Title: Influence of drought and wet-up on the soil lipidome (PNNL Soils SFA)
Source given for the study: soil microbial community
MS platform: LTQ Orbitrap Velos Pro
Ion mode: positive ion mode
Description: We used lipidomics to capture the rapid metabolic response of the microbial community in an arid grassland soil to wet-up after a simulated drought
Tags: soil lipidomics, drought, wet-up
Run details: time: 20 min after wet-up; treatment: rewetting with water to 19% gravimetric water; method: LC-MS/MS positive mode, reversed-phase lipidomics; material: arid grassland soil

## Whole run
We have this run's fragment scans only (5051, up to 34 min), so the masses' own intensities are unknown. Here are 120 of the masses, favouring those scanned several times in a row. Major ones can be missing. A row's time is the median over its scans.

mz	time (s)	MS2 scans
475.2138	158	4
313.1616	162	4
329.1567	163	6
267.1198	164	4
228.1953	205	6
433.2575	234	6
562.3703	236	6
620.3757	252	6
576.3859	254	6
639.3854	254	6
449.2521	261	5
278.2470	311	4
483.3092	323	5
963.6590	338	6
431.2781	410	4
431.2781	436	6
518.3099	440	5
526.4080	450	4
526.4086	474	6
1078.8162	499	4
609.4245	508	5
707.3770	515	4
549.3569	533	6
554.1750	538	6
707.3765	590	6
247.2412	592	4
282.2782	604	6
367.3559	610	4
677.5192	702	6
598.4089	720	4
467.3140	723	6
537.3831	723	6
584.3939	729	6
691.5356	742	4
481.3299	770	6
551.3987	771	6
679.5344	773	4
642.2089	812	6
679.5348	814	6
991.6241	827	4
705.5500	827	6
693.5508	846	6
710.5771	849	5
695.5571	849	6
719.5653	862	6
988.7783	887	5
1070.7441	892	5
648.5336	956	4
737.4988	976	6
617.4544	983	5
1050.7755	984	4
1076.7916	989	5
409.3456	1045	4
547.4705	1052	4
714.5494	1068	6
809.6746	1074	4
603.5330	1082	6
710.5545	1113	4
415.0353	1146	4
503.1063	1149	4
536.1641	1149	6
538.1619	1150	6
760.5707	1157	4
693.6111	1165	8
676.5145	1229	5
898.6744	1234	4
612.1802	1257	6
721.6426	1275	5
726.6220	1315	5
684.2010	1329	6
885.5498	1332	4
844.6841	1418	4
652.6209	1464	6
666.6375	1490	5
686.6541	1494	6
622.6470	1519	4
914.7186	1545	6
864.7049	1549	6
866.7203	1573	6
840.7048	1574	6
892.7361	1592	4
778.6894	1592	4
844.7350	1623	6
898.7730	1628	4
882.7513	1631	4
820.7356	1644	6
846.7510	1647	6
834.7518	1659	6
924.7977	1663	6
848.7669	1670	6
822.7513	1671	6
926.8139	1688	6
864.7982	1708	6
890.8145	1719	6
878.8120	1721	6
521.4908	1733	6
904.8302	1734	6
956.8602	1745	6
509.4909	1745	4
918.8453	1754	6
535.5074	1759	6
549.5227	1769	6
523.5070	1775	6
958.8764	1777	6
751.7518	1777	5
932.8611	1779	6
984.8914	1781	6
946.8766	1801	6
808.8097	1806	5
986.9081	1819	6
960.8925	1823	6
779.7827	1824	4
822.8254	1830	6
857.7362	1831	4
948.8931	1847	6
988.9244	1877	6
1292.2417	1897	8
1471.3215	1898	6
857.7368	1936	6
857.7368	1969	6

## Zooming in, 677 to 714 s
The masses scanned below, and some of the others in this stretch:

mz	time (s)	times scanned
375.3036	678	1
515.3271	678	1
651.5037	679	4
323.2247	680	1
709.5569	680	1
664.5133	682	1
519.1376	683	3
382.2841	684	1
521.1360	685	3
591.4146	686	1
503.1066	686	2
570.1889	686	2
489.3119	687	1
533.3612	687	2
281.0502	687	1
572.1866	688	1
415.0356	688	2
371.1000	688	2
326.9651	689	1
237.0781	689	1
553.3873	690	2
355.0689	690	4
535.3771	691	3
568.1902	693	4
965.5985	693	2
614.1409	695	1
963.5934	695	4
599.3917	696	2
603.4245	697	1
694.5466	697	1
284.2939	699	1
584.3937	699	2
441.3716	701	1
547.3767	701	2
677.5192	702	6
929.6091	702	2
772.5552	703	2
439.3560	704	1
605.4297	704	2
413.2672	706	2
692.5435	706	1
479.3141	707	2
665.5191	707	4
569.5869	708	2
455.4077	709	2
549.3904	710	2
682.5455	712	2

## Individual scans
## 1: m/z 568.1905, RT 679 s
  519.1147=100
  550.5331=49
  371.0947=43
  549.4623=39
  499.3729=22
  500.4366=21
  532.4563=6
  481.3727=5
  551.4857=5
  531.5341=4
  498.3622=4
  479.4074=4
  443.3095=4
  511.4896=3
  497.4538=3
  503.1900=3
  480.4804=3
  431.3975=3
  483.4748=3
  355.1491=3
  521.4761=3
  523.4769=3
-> Likely siloxane background ion. This scan alone may not settle the call.

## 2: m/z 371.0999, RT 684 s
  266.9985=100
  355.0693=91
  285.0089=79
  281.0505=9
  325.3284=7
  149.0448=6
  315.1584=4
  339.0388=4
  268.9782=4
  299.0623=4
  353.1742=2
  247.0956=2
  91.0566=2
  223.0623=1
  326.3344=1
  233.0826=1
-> Likely siloxane background ion. This scan alone may not settle the call.

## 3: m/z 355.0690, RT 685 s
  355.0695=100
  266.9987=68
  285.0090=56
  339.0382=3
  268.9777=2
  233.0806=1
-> Likely siloxane background ion.

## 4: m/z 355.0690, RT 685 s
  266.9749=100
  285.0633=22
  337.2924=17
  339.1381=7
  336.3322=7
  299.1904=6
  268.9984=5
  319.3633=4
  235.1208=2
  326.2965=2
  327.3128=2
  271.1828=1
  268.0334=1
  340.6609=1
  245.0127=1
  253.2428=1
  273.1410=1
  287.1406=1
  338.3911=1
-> Likely inorganic or metal-containing ion. This scan alone may not settle the call.

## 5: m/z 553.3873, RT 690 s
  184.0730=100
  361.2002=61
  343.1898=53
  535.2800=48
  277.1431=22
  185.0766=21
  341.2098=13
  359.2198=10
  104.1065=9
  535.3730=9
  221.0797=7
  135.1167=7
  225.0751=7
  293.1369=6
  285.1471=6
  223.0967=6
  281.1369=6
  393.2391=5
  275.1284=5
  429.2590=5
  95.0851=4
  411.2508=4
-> Fragments with one fitting formula: 135.1167 C10H15+, 104.1065 C5H14NO+.

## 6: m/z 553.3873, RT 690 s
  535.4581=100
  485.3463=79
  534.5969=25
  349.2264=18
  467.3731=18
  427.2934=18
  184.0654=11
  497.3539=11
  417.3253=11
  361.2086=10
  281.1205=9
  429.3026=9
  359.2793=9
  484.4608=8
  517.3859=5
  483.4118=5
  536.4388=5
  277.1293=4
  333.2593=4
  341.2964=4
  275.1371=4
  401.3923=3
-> Composition C35H53O5+; not identified further. This scan alone may not settle the call. Some main peaks are unassigned, so the spectrum may be mixed.

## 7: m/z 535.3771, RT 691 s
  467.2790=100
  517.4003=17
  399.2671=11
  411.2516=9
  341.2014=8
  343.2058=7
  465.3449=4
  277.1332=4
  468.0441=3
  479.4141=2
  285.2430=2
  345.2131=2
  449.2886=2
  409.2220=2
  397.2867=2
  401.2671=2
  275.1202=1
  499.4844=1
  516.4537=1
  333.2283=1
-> Ion formula probably C35H51O4+. This scan alone may not settle the call. Some main peaks are unassigned, so the spectrum may be mixed.

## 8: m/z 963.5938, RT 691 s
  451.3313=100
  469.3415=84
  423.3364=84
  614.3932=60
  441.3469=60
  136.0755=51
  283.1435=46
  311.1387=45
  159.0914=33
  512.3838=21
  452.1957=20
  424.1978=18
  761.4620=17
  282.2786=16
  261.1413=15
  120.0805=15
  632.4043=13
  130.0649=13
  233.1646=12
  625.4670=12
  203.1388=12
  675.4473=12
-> Fragments with one fitting formula: 159.0914 C10H11N2+, 136.0755 C8H10NO+, 130.0649 C9H8N+, 120.0805 C8H10N+.

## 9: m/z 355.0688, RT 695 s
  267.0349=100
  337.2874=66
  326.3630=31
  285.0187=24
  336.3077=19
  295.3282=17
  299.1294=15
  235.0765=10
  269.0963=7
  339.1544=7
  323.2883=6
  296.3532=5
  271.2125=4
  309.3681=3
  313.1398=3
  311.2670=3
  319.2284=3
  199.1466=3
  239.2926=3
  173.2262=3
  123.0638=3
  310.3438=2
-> Likely siloxane background ion. This scan alone may not settle the call.

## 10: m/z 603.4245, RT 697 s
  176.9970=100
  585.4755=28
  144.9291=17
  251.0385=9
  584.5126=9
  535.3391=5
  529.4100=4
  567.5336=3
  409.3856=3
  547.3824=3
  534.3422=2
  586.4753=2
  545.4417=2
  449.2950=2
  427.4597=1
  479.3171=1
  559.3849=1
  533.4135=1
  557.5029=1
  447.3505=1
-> Ion formula probably C36H59O7+. This scan alone may not settle the call. Some main peaks are unassigned, so the spectrum may be mixed.

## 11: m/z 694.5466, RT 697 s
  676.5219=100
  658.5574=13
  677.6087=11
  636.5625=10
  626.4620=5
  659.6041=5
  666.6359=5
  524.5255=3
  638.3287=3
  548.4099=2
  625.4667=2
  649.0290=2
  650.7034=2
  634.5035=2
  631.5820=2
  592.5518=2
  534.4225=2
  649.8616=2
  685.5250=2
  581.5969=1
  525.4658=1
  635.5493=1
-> Likely inorganic or metal-containing ion.

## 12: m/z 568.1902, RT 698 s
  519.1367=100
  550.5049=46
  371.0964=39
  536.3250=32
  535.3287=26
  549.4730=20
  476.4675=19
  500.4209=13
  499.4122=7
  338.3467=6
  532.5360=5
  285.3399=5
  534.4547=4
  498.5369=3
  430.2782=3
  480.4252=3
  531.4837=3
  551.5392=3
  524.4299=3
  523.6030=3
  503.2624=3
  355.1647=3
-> Likely siloxane background ion. This scan alone may not settle the call.

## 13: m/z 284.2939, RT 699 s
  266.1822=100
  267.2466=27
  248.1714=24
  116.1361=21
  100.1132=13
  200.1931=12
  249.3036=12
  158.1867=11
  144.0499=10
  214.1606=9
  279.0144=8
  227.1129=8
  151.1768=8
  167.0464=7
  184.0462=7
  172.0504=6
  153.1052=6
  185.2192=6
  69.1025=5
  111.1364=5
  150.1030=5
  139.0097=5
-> Ion formula probably C18H38NO+.

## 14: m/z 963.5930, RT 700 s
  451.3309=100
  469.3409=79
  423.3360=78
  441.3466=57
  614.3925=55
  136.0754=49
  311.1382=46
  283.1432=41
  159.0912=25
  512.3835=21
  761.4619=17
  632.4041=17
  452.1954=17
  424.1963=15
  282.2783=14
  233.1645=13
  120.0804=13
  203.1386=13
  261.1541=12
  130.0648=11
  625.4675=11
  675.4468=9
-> Fragments with one fitting formula: 159.0912 C10H11N2+, 136.0754 C8H10NO+, 130.0648 C9H8N+, 120.0804 C8H10N+.

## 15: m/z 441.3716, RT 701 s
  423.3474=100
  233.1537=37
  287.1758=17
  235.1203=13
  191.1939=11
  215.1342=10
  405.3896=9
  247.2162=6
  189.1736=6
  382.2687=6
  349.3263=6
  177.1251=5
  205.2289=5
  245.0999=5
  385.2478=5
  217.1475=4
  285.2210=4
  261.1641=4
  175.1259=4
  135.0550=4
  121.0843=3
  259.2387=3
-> Ion formula probably C30H49O2+. This scan alone may not settle the call. Some main peaks are unassigned, so the spectrum may be mixed.

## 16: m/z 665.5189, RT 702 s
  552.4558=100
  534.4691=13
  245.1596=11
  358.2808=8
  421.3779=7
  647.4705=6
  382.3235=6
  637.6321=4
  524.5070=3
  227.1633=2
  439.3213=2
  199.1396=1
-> Ion formula probably C37H69N4O6+. This scan alone may not settle the call.

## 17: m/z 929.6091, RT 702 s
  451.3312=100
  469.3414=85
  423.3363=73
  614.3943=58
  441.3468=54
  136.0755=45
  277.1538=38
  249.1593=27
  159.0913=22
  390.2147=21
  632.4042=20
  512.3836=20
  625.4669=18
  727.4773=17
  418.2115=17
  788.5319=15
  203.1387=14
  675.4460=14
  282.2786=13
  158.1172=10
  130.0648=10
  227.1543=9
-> Fragments with one fitting formula: 159.0913 C10H11N2+, 158.1172 C8H16NO2+, 136.0755 C8H10NO+, 130.0648 C9H8N+.

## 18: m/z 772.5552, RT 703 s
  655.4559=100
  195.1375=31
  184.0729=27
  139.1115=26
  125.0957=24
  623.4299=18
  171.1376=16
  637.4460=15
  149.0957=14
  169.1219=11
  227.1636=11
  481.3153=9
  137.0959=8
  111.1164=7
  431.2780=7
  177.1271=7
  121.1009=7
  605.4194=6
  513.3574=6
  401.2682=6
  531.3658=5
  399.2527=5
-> Fragments with one fitting formula: 171.1376 C10H19O2+, 169.1219 C10H17O2+, 149.0957 C10H13O+, 139.1115 C9H15O+, 137.0959 C9H13O+, 125.0957 C8H13O+, 121.1009 C9H13+, 111.1164 C8H15+.

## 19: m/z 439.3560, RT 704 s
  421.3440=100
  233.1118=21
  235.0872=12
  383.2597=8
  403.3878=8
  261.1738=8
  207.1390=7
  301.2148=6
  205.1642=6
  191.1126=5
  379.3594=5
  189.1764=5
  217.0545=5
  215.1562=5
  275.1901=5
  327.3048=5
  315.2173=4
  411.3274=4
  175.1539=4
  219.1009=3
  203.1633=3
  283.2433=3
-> C30H47O2+; most likely C30H46O2 as [M+H]+. No structure assigned.
Peak formulas, by exact mass:
  m/z 301.2148 C20H29O2+ (loss of C10H18)
  m/z 327.3048 C24H39+ (loss of C6H8O2)
  m/z 421.3440 C30H45O+ (loss of H2O)

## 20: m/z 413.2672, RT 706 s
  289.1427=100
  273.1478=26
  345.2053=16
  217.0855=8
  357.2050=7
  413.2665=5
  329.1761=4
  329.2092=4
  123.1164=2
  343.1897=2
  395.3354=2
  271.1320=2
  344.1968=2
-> Composition C26H37O4+; not identified further.
Peak formulas, by exact mass:
  m/z 217.0855 C13H13O3+ (loss of C13H24O)
  m/z 273.1478 C17H21O3+ (loss of C9H16O)
  m/z 289.1427 C17H21O4+ (loss of C9H16)
  m/z 329.2092 C21H29O3+ (loss of C5H8O)
  m/z 345.2053 C21H29O4+ (loss of C5H8)
  m/z 357.2050 C22H29O4+ (loss of C4H8)
  m/z 413.2665 C26H37O4+ (precursor)

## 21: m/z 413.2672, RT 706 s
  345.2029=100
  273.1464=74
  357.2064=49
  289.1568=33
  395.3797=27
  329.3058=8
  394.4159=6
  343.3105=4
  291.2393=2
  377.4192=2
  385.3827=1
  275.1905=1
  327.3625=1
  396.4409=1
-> Ion formula probably C26H37O4+.

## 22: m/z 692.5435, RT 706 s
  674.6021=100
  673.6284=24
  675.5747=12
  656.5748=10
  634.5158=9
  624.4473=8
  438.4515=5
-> Likely inorganic or metal-containing ion.

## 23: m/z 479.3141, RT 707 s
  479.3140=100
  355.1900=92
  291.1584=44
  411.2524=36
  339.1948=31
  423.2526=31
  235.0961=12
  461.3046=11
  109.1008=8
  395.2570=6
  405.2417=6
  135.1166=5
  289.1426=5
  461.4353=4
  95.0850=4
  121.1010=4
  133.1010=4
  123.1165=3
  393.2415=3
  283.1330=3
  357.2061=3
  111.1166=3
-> Composition C31H43O4+; not identified further.
Peak formulas, by exact mass:
  m/z 95.0850 C7H11+
  m/z 109.1008 C8H13+
  m/z 121.1010 C9H13+
  m/z 133.1010 C10H13+
  m/z 135.1166 C10H15+
  m/z 235.0961 C13H15O4+
  m/z 289.1426 C17H21O4+ (loss of C14H22)
  m/z 291.1584 C17H23O4+ (loss of C14H20)
  m/z 339.1948 C22H27O3+ (loss of C9H16O)
  m/z 355.1900 C22H27O4+ (loss of C9H16)
  m/z 395.2570 C26H35O3+ (loss of C5H8O)
  m/z 405.2417 C27H33O3+ (loss of C4H10O)
  m/z 411.2524 C26H35O4+ (loss of C5H8)
  m/z 423.2526 C27H35O4+ (loss of C4H8)
  m/z 461.3046 C31H41O3+ (loss of H2O)
  m/z 479.3140 C31H43O4+ (precursor)

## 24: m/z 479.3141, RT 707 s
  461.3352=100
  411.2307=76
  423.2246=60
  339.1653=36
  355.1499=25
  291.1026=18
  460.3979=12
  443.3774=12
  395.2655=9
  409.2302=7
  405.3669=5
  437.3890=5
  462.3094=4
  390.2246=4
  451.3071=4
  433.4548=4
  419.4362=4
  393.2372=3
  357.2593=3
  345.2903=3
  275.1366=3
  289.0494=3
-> Ion formula probably C31H43O4+. This scan alone may not settle the call. Some main peaks are unassigned, so the spectrum may be mixed.

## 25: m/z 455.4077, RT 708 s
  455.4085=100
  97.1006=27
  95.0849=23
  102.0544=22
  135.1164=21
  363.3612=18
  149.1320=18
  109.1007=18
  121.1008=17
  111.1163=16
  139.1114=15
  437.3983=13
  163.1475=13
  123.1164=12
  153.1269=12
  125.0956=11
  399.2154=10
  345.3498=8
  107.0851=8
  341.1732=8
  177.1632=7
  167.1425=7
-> C28H55O4+; most likely C28H54O4 as [M+H]+. No structure assigned.
Peak formulas, by exact mass:
  m/z 95.0849 C7H11+
  m/z 97.1006 C7H13+
  m/z 107.0851 C8H11+
  m/z 109.1007 C8H13+
  m/z 111.1163 C8H15+
  m/z 121.1008 C9H13+
  m/z 123.1164 C9H15+
  m/z 125.0956 C8H13O+
  m/z 135.1164 C10H15+
  m/z 139.1114 C9H15O+
  m/z 149.1320 C11H17+
  m/z 153.1269 C10H17O+
  m/z 163.1475 C12H19+
  m/z 167.1425 C11H19O+
  m/z 177.1632 C13H21+
  m/z 345.3498 C25H45+
  m/z 363.3612 C25H47O+ (loss of C3H8O3)
  m/z 437.3983 C28H53O3+ (loss of H2O)
  m/z 455.4085 C28H55O4+ (precursor)

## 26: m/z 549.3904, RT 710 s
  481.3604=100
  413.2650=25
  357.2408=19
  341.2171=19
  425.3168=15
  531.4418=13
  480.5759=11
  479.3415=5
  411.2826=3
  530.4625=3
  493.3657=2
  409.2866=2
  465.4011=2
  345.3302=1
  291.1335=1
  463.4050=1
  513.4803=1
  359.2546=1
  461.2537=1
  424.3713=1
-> Ion formula probably C36H53O4+. This scan alone may not settle the call. Some main peaks are unassigned, so the spectrum may be mixed.

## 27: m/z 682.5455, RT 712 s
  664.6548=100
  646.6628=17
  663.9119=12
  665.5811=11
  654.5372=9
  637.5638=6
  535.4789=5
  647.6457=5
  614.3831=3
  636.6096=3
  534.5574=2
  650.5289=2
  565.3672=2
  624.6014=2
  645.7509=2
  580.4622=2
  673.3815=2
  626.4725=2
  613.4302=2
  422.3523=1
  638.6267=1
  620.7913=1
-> Likely inorganic or metal-containing ion.

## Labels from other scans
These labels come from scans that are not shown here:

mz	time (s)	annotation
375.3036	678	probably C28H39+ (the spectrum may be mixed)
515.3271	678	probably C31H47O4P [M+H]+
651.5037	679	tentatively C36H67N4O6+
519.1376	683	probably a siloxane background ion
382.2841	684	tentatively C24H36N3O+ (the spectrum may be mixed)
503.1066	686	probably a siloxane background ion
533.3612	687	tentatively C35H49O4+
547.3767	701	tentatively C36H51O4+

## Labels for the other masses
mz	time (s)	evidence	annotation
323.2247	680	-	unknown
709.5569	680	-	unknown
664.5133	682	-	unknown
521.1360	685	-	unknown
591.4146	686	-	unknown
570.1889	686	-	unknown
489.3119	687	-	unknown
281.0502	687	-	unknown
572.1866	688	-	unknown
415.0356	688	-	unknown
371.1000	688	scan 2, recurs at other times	probably a siloxane background ion (perhaps background, or a peak's tail)
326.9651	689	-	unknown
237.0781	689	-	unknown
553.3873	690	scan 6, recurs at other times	probably C35H53O5+ (the spectrum may be mixed) (perhaps background, or a peak's tail)
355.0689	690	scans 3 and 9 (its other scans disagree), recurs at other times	probably a siloxane background ion (perhaps background, or a peak's tail)
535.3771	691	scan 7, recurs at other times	tentatively C35H51O4+ (the spectrum may be mixed) (perhaps background, or a peak's tail)
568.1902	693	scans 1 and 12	probably a siloxane background ion
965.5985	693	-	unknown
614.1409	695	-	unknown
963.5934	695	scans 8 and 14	unknown
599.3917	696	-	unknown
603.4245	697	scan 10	tentatively C36H59O7+ (the spectrum may be mixed)
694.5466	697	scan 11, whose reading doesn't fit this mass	unknown
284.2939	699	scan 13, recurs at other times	tentatively C18H38NO+ (perhaps background, or a peak's tail)
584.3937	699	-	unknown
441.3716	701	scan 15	tentatively C30H49O2+ (the spectrum may be mixed)
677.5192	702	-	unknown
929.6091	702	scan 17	unknown
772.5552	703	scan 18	unknown
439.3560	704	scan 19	probably C30H46O2 [M+H]+
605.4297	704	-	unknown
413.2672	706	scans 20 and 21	C26H37O4+
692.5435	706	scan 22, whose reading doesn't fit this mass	unknown
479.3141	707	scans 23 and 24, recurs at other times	C31H43O4+ (perhaps background, or a peak's tail)
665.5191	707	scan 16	tentatively C37H69N4O6+
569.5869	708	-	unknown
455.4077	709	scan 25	probably C28H54O4 [M+H]+
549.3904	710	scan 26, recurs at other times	tentatively C36H53O4+ (the spectrum may be mixed) (perhaps background, or a peak's tail)
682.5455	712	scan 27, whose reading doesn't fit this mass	unknown